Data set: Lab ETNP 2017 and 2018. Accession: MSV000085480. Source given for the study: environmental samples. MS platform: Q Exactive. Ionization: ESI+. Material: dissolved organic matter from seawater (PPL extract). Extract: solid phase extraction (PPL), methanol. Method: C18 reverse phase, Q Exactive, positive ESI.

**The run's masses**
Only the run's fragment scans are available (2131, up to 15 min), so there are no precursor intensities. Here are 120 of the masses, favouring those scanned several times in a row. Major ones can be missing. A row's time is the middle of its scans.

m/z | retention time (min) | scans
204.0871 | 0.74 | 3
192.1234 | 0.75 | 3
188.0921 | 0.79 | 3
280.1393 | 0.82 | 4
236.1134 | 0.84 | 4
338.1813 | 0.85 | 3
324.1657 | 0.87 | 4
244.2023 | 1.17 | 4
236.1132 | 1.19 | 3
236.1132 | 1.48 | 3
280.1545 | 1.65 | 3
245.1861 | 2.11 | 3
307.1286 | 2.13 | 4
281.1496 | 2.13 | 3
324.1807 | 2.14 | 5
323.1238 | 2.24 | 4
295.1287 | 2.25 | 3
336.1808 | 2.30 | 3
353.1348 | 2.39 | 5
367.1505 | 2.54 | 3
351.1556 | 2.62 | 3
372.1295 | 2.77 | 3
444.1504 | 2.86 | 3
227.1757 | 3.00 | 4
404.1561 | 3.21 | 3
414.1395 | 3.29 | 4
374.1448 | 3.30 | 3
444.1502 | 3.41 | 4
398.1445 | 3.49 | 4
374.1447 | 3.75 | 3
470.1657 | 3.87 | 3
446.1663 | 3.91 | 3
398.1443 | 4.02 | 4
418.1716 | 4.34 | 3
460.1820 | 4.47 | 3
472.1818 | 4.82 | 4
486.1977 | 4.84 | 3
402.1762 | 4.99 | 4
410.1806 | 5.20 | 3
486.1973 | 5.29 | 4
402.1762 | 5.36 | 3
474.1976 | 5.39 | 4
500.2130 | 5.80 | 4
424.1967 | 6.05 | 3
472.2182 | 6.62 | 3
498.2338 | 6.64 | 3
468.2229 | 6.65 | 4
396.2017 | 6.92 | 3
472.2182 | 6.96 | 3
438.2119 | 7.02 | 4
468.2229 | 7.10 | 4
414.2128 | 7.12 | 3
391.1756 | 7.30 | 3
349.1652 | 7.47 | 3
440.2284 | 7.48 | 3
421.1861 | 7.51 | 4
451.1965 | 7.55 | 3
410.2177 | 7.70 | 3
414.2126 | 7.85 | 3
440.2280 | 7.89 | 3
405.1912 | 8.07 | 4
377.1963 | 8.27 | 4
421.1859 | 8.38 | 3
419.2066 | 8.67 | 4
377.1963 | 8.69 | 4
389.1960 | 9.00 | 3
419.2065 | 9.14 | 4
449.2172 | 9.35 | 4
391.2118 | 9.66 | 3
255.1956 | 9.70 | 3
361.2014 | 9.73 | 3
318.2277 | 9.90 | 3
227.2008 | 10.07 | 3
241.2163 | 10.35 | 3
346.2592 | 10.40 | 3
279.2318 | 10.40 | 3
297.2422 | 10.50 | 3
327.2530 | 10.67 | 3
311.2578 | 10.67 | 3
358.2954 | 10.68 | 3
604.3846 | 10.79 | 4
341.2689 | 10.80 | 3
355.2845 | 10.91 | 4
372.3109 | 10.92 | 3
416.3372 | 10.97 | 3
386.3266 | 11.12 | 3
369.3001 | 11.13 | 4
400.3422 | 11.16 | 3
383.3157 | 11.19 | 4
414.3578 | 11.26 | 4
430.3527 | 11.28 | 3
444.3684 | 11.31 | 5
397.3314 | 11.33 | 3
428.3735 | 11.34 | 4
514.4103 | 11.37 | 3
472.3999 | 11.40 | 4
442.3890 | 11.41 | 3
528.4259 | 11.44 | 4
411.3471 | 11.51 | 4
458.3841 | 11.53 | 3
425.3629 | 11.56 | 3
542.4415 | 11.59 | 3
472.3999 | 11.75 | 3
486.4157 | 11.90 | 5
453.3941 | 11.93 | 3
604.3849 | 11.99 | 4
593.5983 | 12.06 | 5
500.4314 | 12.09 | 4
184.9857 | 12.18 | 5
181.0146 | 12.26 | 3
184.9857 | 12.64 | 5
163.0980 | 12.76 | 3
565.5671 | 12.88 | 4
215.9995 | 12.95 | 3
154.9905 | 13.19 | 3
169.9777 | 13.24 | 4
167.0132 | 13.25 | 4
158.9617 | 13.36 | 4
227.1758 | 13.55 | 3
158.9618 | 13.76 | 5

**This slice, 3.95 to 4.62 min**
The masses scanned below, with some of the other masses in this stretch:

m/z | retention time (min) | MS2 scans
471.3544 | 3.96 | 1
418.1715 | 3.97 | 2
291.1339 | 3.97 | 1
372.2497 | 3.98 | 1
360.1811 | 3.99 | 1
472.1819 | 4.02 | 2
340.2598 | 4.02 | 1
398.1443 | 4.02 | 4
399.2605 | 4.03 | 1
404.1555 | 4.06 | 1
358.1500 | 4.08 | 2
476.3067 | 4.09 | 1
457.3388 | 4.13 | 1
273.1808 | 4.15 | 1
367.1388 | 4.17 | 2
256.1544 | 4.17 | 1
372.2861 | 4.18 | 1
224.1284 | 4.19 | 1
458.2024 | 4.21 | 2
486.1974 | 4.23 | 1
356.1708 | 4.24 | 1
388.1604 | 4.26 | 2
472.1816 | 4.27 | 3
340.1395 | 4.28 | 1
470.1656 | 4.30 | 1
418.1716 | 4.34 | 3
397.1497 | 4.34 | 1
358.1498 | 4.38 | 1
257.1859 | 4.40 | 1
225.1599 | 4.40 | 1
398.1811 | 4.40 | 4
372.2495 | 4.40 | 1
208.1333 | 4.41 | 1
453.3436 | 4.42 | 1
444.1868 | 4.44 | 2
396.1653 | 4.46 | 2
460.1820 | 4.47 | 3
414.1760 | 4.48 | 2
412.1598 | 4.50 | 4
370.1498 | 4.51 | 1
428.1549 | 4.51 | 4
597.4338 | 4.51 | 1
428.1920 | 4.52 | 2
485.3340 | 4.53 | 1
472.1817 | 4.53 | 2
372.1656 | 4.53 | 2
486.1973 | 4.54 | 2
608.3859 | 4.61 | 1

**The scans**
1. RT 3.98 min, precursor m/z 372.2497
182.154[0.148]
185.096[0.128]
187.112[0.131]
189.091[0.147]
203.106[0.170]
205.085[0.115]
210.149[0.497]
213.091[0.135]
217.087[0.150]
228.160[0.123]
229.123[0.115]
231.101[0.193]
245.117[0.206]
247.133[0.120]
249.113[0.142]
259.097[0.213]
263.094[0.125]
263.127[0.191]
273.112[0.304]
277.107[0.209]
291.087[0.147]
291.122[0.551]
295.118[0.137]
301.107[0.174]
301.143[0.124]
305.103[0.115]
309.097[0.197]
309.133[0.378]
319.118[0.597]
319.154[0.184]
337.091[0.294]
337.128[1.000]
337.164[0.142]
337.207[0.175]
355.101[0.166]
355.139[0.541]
Ion formula C18H34N3O5+; adduct and structure open. A better scan would help confirm this. Some main peaks are unassigned, so the spectrum may be mixed.

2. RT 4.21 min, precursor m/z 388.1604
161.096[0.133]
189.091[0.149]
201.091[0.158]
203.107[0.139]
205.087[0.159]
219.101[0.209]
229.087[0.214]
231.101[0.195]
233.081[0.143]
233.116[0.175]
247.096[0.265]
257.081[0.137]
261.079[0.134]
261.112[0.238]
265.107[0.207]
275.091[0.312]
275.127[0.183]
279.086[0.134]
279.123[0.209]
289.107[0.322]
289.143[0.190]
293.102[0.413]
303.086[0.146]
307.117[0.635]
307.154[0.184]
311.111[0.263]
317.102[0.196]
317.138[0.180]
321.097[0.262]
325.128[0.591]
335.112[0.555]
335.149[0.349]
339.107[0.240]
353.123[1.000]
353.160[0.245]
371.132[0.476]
C17H26NO9+; most likely C17H22O9 as [M+NH4]+. No structure assigned. (p = 0.98).
Peak assignments: 161.096 C11H13O+; 189.091 C12H13O2+ (C5H13NO7 lost); 201.091 C13H13O2+; 203.107 C13H15O2+ (C4H11NO7 lost); 205.087 C12H13O3+ (C5H13NO6 lost); 219.101 C13H15O3+ (C4H11NO6 lost); 229.087 C14H13O3+; 231.101 C14H15O3+; 233.116 C14H17O3+ (C3H9NO6 lost); 247.096 C14H15O4+; 257.081 C15H13O4+; 261.112 C15H17O4+; 265.107 C14H17O5+ (C3H9NO4 lost); 275.091 C15H15O5+; 275.127 C16H19O4+; 279.086 C14H15O6+; 279.123 C15H19O5+ (C2H7NO4 lost); 289.107 C16H17O5+; 293.102 C15H17O6+; 303.086 C16H15O6+; 307.117 C16H19O6+; 311.111 C15H19O7+ (C2H7NO2 lost); 317.102 C17H17O6+; 321.097 C16H17O7+; 325.128 C16H21O7+ (CH5NO2 lost); 335.112 C17H19O7+ (2 H2O + NH3 lost); 339.107 C16H19O8+; 353.123 C17H21O8+ (H2O + NH3 lost); 371.132 C17H23O9+ (NH3 lost)

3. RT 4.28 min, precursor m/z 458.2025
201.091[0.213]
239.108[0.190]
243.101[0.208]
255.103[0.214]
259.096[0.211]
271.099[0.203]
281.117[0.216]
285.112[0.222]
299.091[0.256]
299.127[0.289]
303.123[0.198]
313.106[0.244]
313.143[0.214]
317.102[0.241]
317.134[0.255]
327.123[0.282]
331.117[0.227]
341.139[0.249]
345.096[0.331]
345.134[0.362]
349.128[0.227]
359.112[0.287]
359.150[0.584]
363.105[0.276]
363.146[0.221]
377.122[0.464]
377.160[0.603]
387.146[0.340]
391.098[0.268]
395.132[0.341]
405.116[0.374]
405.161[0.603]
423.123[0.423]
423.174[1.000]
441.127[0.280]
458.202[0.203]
Ion formula C21H32NO10+; adduct and structure open. (p = 0.99).
Peak assignments: 201.091 C13H13O2+; 239.108 C16H15O2+; 243.101 C15H15O3+; 281.117 C18H17O3+; 299.127 C18H19O4+; 313.106 C18H17O5+; 313.143 C19H21O4+; 327.123 C19H19O5+; 331.117 C18H19O6+; 341.139 C20H21O5+; 345.096 C18H17O7+; 345.134 C19H21O6+; 349.128 C18H21O7+; 359.112 C19H19O7+; 359.150 C20H23O6+; 363.146 C19H23O7+; 377.122 C19H21O8+; 377.160 C20H25O7+; 387.146 C21H23O7+; 395.132 C19H23O9+; 405.161 C17H27NO10+•; 458.202 precursor

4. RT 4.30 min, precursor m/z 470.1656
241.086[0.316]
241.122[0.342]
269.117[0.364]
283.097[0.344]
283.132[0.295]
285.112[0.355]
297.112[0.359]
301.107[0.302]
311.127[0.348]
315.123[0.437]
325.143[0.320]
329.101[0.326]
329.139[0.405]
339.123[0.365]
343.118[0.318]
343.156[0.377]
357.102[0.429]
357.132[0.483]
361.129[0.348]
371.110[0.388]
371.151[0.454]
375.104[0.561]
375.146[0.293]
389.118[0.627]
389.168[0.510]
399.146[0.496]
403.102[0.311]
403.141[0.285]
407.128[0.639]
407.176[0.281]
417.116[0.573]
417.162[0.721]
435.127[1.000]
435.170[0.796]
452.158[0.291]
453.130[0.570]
Best ion formula, uncertain: C21H28NO11+. This ion alone may not settle the call. (p = 0.80).
Peak assignments: 241.086 C15H13O3+; 241.122 C16H17O2+; 269.117 C17H17O3+; 283.132 C18H19O3+ (C3H9NO8 lost); 285.112 C17H17O4+ (C4H11NO7 lost); 297.112 C18H17O4+; 301.107 C17H17O5+ (C4H11NO6 lost); 311.127 C19H19O4+; 315.123 C18H19O5+ (C3H9NO6 lost); 325.143 C20H21O4+; 329.101 C18H17O6+; 329.139 C19H21O5+ (C2H7NO6 lost); 339.123 C20H19O5+; 343.118 C19H19O6+; 357.132 C20H21O6+; 361.129 C19H21O7+ (C2H7NO4 lost); 375.146 C20H23O7+ (CH5NO4 lost); 403.102 C20H19O9+; 417.116 C21H21O9+ (2 H2O + NH3 lost); 417.162 C18H27NO10+•; 435.127 C21H23O10+ (H2O + NH3 lost)

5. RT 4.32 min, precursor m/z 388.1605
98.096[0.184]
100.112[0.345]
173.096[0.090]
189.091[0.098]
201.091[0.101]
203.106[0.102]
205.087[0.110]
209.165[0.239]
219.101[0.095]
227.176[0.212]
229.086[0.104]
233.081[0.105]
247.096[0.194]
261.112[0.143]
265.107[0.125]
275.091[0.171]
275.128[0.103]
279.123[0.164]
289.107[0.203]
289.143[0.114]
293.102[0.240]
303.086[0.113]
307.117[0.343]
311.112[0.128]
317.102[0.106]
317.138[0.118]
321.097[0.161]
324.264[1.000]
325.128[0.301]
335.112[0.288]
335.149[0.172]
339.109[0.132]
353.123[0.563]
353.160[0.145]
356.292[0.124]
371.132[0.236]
Ion formula C17H26NO9+; adduct and structure open. (p = 1.00).
Peak assignments: 173.096 C12H13O+; 189.091 C12H13O2+ (C5H13NO7 lost); 201.091 C13H13O2+; 203.106 C13H15O2+ (C4H11NO7 lost); 205.087 C12H13O3+ (C5H13NO6 lost); 219.101 C13H15O3+ (C4H11NO6 lost); 229.086 C14H13O3+; 247.096 C14H15O4+; 261.112 C15H17O4+; 265.107 C14H17O5+ (C3H9NO4 lost); 275.091 C15H15O5+; 275.128 C16H19O4+; 279.123 C15H19O5+ (C2H7NO4 lost); 289.107 C16H17O5+; 293.102 C15H17O6+; 303.086 C16H15O6+; 307.117 C16H19O6+; 311.112 C15H19O7+ (C2H7NO2 lost); 317.102 C17H17O6+; 321.097 C16H17O7+; 325.128 C16H21O7+ (CH5NO2 lost); 335.112 C17H19O7+ (2 H2O + NH3 lost); 339.109 C16H19O8+; 353.123 C17H21O8+ (H2O + NH3 lost); 371.132 C17H23O9+ (NH3 lost)

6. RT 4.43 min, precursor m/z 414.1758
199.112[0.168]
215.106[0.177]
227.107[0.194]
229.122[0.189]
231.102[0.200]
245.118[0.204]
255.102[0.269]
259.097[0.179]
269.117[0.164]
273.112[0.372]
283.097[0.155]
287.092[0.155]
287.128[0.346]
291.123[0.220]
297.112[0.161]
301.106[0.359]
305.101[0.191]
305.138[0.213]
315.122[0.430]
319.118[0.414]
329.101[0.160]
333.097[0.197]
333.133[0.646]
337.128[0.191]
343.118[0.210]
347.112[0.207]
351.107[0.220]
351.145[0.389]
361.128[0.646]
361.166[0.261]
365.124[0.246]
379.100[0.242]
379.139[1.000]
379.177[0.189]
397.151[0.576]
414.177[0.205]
C19H28NO9+; most likely C19H24O9 as [M+NH4]+. No structure assigned. (p = 0.98).
Peak assignments: 199.112 C14H15O+; 215.106 C14H15O2+ (C5H13NO7 lost); 227.107 C15H15O2+; 229.122 C15H17O2+ (C4H11NO7 lost); 231.102 C14H15O3+ (C5H13NO6 lost); 245.118 C15H17O3+ (C4H11NO6 lost); 255.102 C16H15O3+; 269.117 C17H17O3+; 273.112 C16H17O4+; 283.097 C17H15O4+; 287.092 C16H15O5+; 287.128 C17H19O4+; 291.123 C16H19O5+ (C3H9NO4 lost); 297.112 C18H17O4+; 301.106 C17H17O5+; 305.101 C16H17O6+; 305.138 C17H21O5+ (C2H7NO4 lost); 315.122 C18H19O5+; 319.118 C17H19O6+; 329.101 C18H17O6+; 333.097 C17H17O7+; 333.133 C18H21O6+; 337.128 C17H21O7+ (C2H7NO2 lost); 343.118 C19H19O6+; 347.112 C18H19O7+; 351.107 C17H19O8+; 351.145 C18H23O7+ (CH5NO2 lost); 361.128 C19H21O7+ (2 H2O + NH3 lost); 365.124 C18H21O8+; 379.139 C19H23O8+ (H2O + NH3 lost); 397.151 C19H25O9+ (NH3 lost); 414.177 precursor

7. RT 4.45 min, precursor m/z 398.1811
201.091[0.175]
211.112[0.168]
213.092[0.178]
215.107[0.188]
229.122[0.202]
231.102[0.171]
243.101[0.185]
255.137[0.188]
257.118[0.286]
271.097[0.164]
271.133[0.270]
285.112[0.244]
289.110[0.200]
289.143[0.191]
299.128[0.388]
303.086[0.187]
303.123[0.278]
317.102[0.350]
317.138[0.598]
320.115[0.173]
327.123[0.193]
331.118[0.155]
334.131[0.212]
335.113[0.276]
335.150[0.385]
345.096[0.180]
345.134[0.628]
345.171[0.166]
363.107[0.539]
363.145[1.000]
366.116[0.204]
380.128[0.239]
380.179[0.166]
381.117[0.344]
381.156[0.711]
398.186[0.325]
C19H28NO8+; most likely C19H24O8 as [M+NH4]+. No structure assigned. (p = 0.97).
Peak assignments: 201.091 C13H13O2+ (C6H15NO6 lost); 211.112 C15H15O+; 213.092 C14H13O2+; 215.107 C14H15O2+ (C5H13NO6 lost); 229.122 C15H17O2+ (C4H11NO6 lost); 231.102 C14H15O3+ (C5H13NO5 lost); 255.137 C17H19O2+; 257.118 C16H17O3+; 271.097 C16H15O4+; 271.133 C17H19O3+; 285.112 C17H17O4+; 289.143 C17H21O4+ (C2H7NO4 lost); 299.128 C18H19O4+; 303.086 C16H15O6+; 303.123 C17H19O5+; 317.102 C17H17O6+; 317.138 C18H21O5+; 327.123 C19H19O5+; 331.118 C18H19O6+; 335.113 C17H19O7+; 335.150 C18H23O6+ (CH5NO2 lost); 345.134 C19H21O6+ (2 H2O + NH3 lost); 363.145 C19H23O7+ (H2O + NH3 lost); 381.156 C19H25O8+ (NH3 lost)

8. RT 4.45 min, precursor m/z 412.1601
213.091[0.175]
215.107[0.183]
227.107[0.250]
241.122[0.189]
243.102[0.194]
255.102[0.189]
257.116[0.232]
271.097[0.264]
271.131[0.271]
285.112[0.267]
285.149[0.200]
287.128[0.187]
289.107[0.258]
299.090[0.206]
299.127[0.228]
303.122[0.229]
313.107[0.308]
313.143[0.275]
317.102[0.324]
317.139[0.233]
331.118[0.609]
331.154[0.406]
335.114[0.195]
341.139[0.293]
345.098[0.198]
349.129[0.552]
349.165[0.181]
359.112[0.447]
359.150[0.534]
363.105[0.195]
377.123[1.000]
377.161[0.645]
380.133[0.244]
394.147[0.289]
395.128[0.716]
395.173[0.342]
Ion formula C19H26NO9+; adduct and structure open. (p = 0.95).
Peak assignments: 213.091 C14H13O2+ (C5H13NO7 lost); 215.107 C14H15O2+ (C5H11NO7 lost); 227.107 C15H15O2+ (C4H11NO7 lost); 241.122 C16H17O2+ (C3H9NO7 lost); 243.102 C15H15O3+ (C4H11NO6 lost); 255.102 C16H15O3+; 257.116 C16H17O3+ (C3H9NO6 lost); 271.097 C16H15O4+; 285.112 C17H17O4+; 285.149 C18H21O3+ (CH5NO6 lost); 287.128 C17H19O4+ (C2H7NO5 lost); 289.107 C16H17O5+ (C3H9NO4 lost); 299.090 C17H15O5+; 299.127 C18H19O4+; 303.122 C17H19O5+ (C2H7NO4 lost); 313.107 C18H17O5+; 317.102 C17H17O6+; 317.139 C18H21O5+ (CH5NO4 lost); 331.118 C18H19O6+; 335.114 C17H19O7+ (C2H7NO2 lost); 345.098 C18H17O7+; 349.129 C18H21O7+ (CH5NO2 lost); 359.112 C19H19O7+ (2 H2O + NH3 lost); 377.123 C19H21O8+ (H2O + NH3 lost); 380.133 C18H22NO8+ (CH4O lost)

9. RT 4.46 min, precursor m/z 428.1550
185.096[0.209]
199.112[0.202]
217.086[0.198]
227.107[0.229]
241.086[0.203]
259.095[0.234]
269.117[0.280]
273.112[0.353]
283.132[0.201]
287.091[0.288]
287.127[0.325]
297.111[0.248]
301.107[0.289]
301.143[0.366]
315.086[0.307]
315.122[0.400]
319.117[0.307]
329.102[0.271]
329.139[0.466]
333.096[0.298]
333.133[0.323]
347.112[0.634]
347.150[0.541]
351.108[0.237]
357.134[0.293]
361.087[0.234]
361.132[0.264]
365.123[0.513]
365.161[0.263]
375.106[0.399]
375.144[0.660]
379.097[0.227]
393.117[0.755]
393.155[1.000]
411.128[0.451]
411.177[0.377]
C19H26NO10+; most likely C19H22O10 as [M+NH4]+. No structure assigned. (p = 0.96).
Peak assignments: 185.096 C13H13O+; 199.112 C14H15O+; 217.086 C13H13O3+; 227.107 C15H15O2+; 259.095 C15H15O4+ (C4H11NO6 lost); 269.117 C17H17O3+; 273.112 C16H17O4+ (C3H9NO6 lost); 283.132 C18H19O3+; 287.091 C16H15O5+; 287.127 C17H19O4+ (C2H7NO6 lost); 297.111 C18H17O4+; 301.107 C17H17O5+; 301.143 C18H21O4+ (CH5NO6 lost); 315.086 C17H15O6+; 315.122 C18H19O5+; 319.117 C17H19O6+ (C2H7NO4 lost); 329.102 C18H17O6+; 333.096 C17H17O7+; 333.133 C18H21O6+ (CH5NO4 lost); 347.112 C18H19O7+; 351.108 C17H19O8+ (C2H7NO2 lost); 365.123 C18H21O8+ (CH5NO2 lost); 375.106 C19H19O8+ (2 H2O + NH3 lost); 393.117 C19H21O9+ (H2O + NH3 lost); 411.128 C19H23O10+ (NH3 lost)

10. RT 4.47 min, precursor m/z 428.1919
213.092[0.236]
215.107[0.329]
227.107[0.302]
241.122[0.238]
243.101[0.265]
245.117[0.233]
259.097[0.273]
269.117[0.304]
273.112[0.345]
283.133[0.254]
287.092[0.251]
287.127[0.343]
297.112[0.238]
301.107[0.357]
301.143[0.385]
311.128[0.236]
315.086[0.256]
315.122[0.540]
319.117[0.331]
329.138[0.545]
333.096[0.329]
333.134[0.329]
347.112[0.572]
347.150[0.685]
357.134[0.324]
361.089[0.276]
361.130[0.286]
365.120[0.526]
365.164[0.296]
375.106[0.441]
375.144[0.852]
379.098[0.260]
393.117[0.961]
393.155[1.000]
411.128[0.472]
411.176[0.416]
C20H30NO9+; most likely C20H26O9 as [M+NH4]+. No structure assigned. (p = 0.99).
Peak assignments: 213.092 C14H13O2+; 215.107 C14H15O2+; 227.107 C15H15O2+; 245.117 C15H17O3+ (C5H13NO6 lost); 269.117 C17H17O3+; 283.133 C18H19O3+; 287.127 C17H19O4+; 297.112 C18H17O4+; 301.107 C17H17O5+; 301.143 C18H21O4+; 311.128 C19H19O4+; 315.086 C17H15O6+; 315.122 C18H19O5+; 319.117 C17H19O6+; 329.138 C19H21O5+; 333.096 C17H17O7+; 333.134 C18H21O6+; 347.112 C18H19O7+; 347.150 C19H23O6+; 357.134 C20H21O6+; 361.130 C19H21O7+; 375.144 C20H23O7+ (2 H2O + NH3 lost); 393.155 C20H25O8+ (H2O + NH3 lost)

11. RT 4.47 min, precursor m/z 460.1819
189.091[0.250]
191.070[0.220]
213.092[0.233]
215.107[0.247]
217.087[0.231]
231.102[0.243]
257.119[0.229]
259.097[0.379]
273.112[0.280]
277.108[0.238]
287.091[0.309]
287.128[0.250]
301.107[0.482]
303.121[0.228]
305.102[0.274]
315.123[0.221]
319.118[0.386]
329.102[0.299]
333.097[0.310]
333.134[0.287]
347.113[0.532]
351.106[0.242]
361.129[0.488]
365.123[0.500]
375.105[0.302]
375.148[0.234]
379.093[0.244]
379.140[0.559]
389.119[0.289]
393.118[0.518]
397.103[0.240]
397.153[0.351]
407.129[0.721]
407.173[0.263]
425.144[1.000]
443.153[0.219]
C20H30NO11+; most likely C20H26O11 as [M+NH4]+. No structure assigned. (p = 0.94).
Peak assignments: 189.091 C12H13O2+; 191.070 C11H11O3+; 213.092 C14H13O2+; 215.107 C14H15O2+; 217.087 C13H13O3+; 231.102 C14H15O3+; 277.108 C15H17O5+ (C5H13NO6 lost); 287.128 C17H19O4+; 301.107 C17H17O5+; 315.123 C18H19O5+; 319.118 C17H19O6+; 329.102 C18H17O6+; 333.097 C17H17O7+; 333.134 C18H21O6+; 347.113 C18H19O7+; 351.106 C17H19O8+; 361.129 C19H21O7+; 365.123 C18H21O8+; 379.140 C19H23O8+; 393.118 C19H21O9+; 425.144 C20H25O10+ (H2O + NH3 lost); 443.153 C20H27O11+ (NH3 lost)

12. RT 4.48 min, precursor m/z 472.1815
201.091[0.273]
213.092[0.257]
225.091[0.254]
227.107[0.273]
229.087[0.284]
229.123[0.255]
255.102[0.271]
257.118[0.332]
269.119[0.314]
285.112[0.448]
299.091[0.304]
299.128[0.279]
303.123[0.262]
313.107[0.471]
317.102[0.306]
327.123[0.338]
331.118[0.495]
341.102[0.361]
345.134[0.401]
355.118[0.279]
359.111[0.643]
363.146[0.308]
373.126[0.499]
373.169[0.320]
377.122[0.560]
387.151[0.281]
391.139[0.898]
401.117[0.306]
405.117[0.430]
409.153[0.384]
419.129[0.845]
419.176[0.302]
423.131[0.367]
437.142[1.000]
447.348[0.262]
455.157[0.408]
Ion formula C21H30NO11+; adduct and structure open. (p = 1.00).
Peak assignments: 201.091 C13H13O2+; 213.092 C14H13O2+; 225.091 C15H13O2+; 227.107 C15H15O2+; 229.087 C14H13O3+; 229.123 C15H17O2+; 255.102 C16H15O3+; 257.118 C16H17O3+; 299.128 C18H19O4+; 303.123 C17H19O5+ (C4H11NO6 lost); 313.107 C18H17O5+; 327.123 C19H19O5+; 331.118 C18H19O6+; 341.102 C19H17O6+; 345.134 C19H21O6+; 355.118 C20H19O6+; 359.111 C19H19O7+; 373.126 C20H21O7+; 377.122 C19H21O8+; 387.151 C17H25NO9+•; 391.139 C20H23O8+; 405.117 C20H21O9+; 423.131 C20H23O10+; 455.157 C21H27O11+ (NH3 lost)

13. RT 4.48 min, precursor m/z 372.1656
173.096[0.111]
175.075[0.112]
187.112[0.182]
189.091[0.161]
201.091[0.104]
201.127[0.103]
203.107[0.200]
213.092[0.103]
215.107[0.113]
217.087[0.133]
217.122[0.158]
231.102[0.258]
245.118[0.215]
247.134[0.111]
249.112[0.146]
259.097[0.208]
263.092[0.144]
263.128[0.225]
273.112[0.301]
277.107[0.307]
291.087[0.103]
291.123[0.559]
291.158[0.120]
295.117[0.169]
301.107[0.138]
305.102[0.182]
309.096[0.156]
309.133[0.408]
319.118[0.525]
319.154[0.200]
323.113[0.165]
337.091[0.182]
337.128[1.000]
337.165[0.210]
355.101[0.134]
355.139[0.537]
C17H26NO8+; most likely C17H22O8 as [M+NH4]+. No structure assigned. (p = 0.98).
Peak assignments: 173.096 C12H13O+ (C5H13NO7 lost); 175.075 C11H11O2+ (C6H15NO6 lost); 187.112 C13H15O+ (C4H11NO7 lost); 189.091 C12H13O2+ (C5H13NO6 lost); 201.091 C13H13O2+; 201.127 C14H17O+ (C3H9NO7 lost); 203.107 C13H15O2+ (C4H11NO6 lost); 213.092 C14H13O2+; 215.107 C14H15O2+; 217.122 C14H17O2+ (C3H9NO6 lost); 231.102 C14H15O3+; 245.118 C15H17O3+; 247.134 C15H19O3+ (C2H7NO5 lost); 249.112 C14H17O4+ (C3H9NO4 lost); 259.097 C15H15O4+; 263.092 C14H15O5+; 263.128 C15H19O4+ (C2H7NO4 lost); 273.112 C16H17O4+; 277.107 C15H17O5+; 291.087 C15H15O6+; 291.123 C16H19O5+; 295.117 C15H19O6+ (C2H7NO2 lost); 301.107 C17H17O5+; 305.102 C16H17O6+; 309.096 C15H17O7+; 309.133 C16H21O6+ (CH5NO2 lost); 319.118 C17H19O6+ (2 H2O + NH3 lost); 323.113 C16H19O7+; 337.128 C17H21O7+ (H2O + NH3 lost); 355.139 C17H23O8+ (NH3 lost)

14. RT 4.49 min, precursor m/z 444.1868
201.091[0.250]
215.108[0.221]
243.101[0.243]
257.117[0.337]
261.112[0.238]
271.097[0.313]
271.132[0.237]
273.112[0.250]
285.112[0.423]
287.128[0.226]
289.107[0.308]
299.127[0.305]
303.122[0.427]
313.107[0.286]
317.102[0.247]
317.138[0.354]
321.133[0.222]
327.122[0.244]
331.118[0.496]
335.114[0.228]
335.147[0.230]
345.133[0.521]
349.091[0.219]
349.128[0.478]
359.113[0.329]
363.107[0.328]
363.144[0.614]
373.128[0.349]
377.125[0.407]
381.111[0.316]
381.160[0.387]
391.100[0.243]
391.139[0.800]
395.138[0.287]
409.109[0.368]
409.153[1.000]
C20H30NO10+; most likely C20H26O10 as [M+NH4]+. No structure assigned. (p = 0.95).
Peak assignments: 201.091 C13H13O2+; 215.108 C14H15O2+; 243.101 C15H15O3+; 261.112 C15H17O4+ (C5H13NO6 lost); 271.132 C17H19O3+; 285.112 C17H17O4+; 287.128 C17H19O4+; 299.127 C18H19O4+; 303.122 C17H19O5+; 313.107 C18H17O5+; 317.102 C17H17O6+; 317.138 C18H21O5+; 321.133 C17H21O6+ (C3H9NO4 lost); 327.122 C19H19O5+; 331.118 C18H19O6+; 335.114 C17H19O7+; 345.133 C19H21O6+; 349.091 C17H17O8+; 349.128 C18H21O7+; 359.113 C19H19O7+; 363.107 C18H19O8+; 363.144 C19H23O7+; 373.128 C20H21O7+; 377.125 C19H21O8+; 391.139 C20H23O8+ (2 H2O + NH3 lost)

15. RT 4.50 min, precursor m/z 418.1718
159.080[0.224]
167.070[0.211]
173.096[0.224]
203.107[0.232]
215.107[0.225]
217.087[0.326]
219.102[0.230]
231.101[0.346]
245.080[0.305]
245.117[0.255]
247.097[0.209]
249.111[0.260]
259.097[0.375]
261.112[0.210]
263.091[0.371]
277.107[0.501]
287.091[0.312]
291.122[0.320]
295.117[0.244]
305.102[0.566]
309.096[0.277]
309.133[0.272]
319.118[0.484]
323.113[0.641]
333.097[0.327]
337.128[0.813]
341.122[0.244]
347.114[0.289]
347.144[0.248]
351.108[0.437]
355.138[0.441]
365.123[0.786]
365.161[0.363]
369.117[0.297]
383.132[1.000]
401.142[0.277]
C18H28NO10+; most likely C18H24O10 as [M+NH4]+. No structure assigned. (p = 0.94).
Peak assignments: 159.080 C11H11O+; 167.070 C9H11O3+; 173.096 C12H13O+; 203.107 C13H15O2+; 215.107 C14H15O2+; 217.087 C13H13O3+; 219.102 C13H15O3+ (C5H13NO7 lost); 245.117 C15H17O3+; 249.111 C14H17O4+ (C4H11NO6 lost); 259.097 C15H15O4+; 261.112 C15H17O4+; 277.107 C15H17O5+; 287.091 C16H15O5+; 291.122 C16H19O5+; 295.117 C15H19O6+ (C3H9NO4 lost); 305.102 C16H17O6+; 309.096 C15H17O7+; 309.133 C16H21O6+ (C2H7NO4 lost); 319.118 C17H19O6+; 323.113 C16H19O7+; 333.097 C17H17O7+; 337.128 C17H21O7+; 341.122 C16H21O8+ (C2H7NO2 lost); 347.114 C18H19O7+; 351.108 C17H19O8+; 355.138 C17H23O8+ (CH5NO2 lost); 365.123 C18H21O8+ (2 H2O + NH3 lost); 369.117 C17H21O9+; 401.142 C18H25O10+ (NH3 lost)

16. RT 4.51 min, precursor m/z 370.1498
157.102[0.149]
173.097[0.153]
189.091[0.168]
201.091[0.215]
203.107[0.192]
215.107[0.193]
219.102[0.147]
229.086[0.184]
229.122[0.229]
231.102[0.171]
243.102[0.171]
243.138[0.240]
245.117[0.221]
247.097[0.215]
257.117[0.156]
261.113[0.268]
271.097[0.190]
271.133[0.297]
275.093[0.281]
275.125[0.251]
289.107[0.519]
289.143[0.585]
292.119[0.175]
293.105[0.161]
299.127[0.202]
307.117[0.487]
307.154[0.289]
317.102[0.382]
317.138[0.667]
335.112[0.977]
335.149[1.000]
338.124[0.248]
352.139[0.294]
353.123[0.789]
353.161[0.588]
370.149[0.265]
Ion formula C17H24NO8+; adduct and structure open. (p = 0.99).
Peak assignments: 157.102 C12H13+; 173.097 C12H13O+ (C5H11NO7 lost); 189.091 C12H13O2+ (C5H11NO6 lost); 201.091 C13H13O2+ (C4H11NO6 lost); 203.107 C13H15O2+ (C4H9NO6 lost); 215.107 C14H15O2+ (C3H9NO6 lost); 219.102 C13H15O3+ (C4H9NO5 lost); 229.086 C14H13O3+; 229.122 C15H17O2+ (C2H7NO6 lost); 231.102 C14H15O3+ (C3H9NO5 lost); 243.102 C15H15O3+; 243.138 C16H19O2+ (CH5NO6 lost); 245.117 C15H17O3+ (C2H7NO5 lost); 247.097 C14H15O4+ (C3H9NO4 lost); 257.117 C16H17O3+; 261.113 C15H17O4+ (C2H7NO4 lost); 271.097 C16H15O4+; 289.107 C16H17O5+; 292.119 C15H18NO5+ (C2H6O3 lost); 307.117 C16H19O6+ (CH5NO2 lost); 317.102 C17H17O6+ (2 H2O + NH3 lost); 335.112 C17H19O7+ (H2O + NH3 lost); 338.124 C16H20NO7+ (CH4O lost); 352.139 C17H22NO7+ (H2O lost); 353.123 C17H21O8+ (NH3 lost); 370.149 precursor

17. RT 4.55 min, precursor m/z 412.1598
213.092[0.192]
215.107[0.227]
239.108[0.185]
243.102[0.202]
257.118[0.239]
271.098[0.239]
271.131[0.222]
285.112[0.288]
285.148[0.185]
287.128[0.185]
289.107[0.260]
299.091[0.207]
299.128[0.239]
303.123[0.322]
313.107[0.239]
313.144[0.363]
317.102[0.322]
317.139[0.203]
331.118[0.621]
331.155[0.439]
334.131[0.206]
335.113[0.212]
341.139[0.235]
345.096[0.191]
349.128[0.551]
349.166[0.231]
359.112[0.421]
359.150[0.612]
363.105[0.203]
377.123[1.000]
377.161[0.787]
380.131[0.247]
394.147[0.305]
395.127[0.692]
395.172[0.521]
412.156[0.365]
C19H26NO9+; most likely C19H22O9 as [M+NH4]+. No structure assigned. (p = 0.89).
Peak assignments: 213.092 C14H13O2+ (C5H13NO7 lost); 215.107 C14H15O2+ (C5H11NO7 lost); 239.108 C16H15O2+; 243.102 C15H15O3+ (C4H11NO6 lost); 257.118 C16H17O3+ (C3H9NO6 lost); 271.098 C16H15O4+; 285.112 C17H17O4+; 285.148 C18H21O3+ (CH5NO6 lost); 287.128 C17H19O4+ (C2H7NO5 lost); 289.107 C16H17O5+ (C3H9NO4 lost); 299.091 C17H15O5+; 299.128 C18H19O4+; 303.123 C17H19O5+ (C2H7NO4 lost); 313.107 C18H17O5+; 317.102 C17H17O6+; 317.139 C18H21O5+ (CH5NO4 lost); 331.118 C18H19O6+; 335.113 C17H19O7+ (C2H7NO2 lost); 345.096 C18H17O7+; 349.128 C18H21O7+ (CH5NO2 lost); 359.112 C19H19O7+ (2 H2O + NH3 lost); 377.123 C19H21O8+ (H2O + NH3 lost); 412.156 precursor

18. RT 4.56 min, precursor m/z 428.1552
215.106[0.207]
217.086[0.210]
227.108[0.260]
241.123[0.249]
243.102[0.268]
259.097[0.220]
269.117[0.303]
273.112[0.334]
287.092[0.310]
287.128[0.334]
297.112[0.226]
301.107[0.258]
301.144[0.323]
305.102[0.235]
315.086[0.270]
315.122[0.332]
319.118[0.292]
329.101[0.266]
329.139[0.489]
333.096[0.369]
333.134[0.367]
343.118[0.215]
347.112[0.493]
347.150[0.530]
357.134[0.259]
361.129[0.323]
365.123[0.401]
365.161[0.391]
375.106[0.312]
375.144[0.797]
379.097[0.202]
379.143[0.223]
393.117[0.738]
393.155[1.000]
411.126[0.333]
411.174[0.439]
C19H26NO10+; most likely C19H22O10 as [M+NH4]+. No structure assigned. (p = 0.96).
Peak assignments: 215.106 C14H15O2+; 217.086 C13H13O3+; 227.108 C15H15O2+; 241.123 C16H17O2+ (C3H9NO8 lost); 243.102 C15H15O3+ (C4H11NO7 lost); 259.097 C15H15O4+ (C4H11NO6 lost); 269.117 C17H17O3+; 273.112 C16H17O4+ (C3H9NO6 lost); 287.092 C16H15O5+; 287.128 C17H19O4+ (C2H7NO6 lost); 297.112 C18H17O4+; 301.107 C17H17O5+; 301.144 C18H21O4+ (CH5NO6 lost); 305.102 C16H17O6+ (C3H9NO4 lost); 315.086 C17H15O6+; 315.122 C18H19O5+; 319.118 C17H19O6+ (C2H7NO4 lost); 329.101 C18H17O6+; 333.096 C17H17O7+; 333.134 C18H21O6+ (CH5NO4 lost); 347.112 C18H19O7+; 365.123 C18H21O8+ (CH5NO2 lost); 375.106 C19H19O8+ (2 H2O + NH3 lost); 393.117 C19H21O9+ (H2O + NH3 lost)

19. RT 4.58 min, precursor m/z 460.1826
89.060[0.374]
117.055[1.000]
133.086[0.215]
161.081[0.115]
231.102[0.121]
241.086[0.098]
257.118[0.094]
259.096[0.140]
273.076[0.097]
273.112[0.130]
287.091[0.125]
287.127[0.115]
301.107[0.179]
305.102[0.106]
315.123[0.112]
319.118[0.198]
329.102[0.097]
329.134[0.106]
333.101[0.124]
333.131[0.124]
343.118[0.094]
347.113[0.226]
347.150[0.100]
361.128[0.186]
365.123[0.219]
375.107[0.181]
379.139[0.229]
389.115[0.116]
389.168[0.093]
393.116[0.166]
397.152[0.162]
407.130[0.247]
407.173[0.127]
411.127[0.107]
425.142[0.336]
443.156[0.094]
C20H30NO11+; most likely C20H26O11 as [M+NH4]+. No structure assigned. (p = 0.76).
Peak assignments: 89.060 C4H9O2+; 117.055 C5H9O3+; 133.086 C6H13O3+; 161.081 C7H13O4+; 231.102 C14H15O3+; 241.086 C15H13O3+; 287.127 C17H19O4+; 301.107 C17H17O5+; 315.123 C18H19O5+; 319.118 C17H19O6+; 329.102 C18H17O6+; 343.118 C19H19O6+; 347.113 C18H19O7+; 347.150 C19H23O6+; 361.128 C19H21O7+; 365.123 C18H21O8+; 375.107 C19H19O8+; 379.139 C19H23O8+; 411.127 C19H23O10+; 425.142 C20H25O10+ (H2O + NH3 lost); 443.156 C20H27O11+ (NH3 lost)

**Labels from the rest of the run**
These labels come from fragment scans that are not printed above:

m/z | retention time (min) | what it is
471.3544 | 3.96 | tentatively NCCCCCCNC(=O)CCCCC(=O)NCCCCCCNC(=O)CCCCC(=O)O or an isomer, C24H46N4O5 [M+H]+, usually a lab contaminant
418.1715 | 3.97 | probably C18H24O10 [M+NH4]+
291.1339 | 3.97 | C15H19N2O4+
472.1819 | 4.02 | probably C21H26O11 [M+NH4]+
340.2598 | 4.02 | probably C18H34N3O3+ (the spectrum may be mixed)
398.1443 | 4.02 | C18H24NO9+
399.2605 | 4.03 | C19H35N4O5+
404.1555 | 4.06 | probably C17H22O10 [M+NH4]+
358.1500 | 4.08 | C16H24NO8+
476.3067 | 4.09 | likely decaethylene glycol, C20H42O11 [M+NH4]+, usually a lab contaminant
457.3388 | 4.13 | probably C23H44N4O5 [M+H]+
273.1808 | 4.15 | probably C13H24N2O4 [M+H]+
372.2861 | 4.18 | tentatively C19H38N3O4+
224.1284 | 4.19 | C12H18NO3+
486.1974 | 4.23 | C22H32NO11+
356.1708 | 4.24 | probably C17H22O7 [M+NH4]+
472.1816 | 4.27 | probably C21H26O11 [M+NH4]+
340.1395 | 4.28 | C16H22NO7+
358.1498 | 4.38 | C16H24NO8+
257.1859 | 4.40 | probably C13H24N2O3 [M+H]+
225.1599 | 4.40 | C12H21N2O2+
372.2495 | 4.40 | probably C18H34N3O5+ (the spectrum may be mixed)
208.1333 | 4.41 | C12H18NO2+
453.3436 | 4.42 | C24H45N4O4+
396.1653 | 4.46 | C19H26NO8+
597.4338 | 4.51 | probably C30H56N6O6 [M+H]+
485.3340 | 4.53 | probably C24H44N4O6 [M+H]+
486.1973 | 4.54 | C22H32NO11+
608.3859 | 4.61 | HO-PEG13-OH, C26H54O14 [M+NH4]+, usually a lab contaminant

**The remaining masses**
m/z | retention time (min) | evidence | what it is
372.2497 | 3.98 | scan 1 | probably C18H34N3O5+ (the spectrum may be mixed)
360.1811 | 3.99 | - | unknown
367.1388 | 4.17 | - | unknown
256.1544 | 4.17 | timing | probably [M+H-NH3]+ of the molecule that gives 273.1808 (C13H24N2O4)
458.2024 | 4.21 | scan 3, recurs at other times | C21H32NO10+ (perhaps background, or a peak's tail)
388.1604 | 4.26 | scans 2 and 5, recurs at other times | probably C17H22O9 [M+NH4]+ (perhaps background, or a peak's tail)
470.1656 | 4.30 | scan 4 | tentatively C21H28NO11+
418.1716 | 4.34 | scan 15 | probably C18H24O10 [M+NH4]+
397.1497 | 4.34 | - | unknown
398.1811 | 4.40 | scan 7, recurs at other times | probably C19H24O8 [M+NH4]+ (perhaps background, or a peak's tail)
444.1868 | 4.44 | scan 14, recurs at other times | probably C20H26O10 [M+NH4]+ (perhaps background, or a peak's tail)
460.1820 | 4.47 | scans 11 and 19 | probably C20H26O11 [M+NH4]+
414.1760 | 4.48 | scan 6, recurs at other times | probably C19H24O9 [M+NH4]+ (perhaps background, or a peak's tail)
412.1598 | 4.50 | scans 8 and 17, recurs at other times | probably C19H22O9 [M+NH4]+ (perhaps background, or a peak's tail)
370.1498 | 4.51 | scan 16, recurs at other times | C17H24NO8+ (perhaps background, or a peak's tail)
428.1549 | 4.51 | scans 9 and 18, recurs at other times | probably C19H22O10 [M+NH4]+ (perhaps background, or a peak's tail)
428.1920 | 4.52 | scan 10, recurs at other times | probably C20H26O9 [M+NH4]+ (perhaps background, or a peak's tail)
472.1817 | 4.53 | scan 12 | C21H30NO11+
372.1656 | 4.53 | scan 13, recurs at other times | probably C17H22O8 [M+NH4]+ (perhaps background, or a peak's tail)

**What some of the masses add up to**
- At 4.15 min, 2 masses probably come from one molecule, C13H24N2O4: 273.1808 [M+H]+ and 256.1544 [M+H-NH3]+.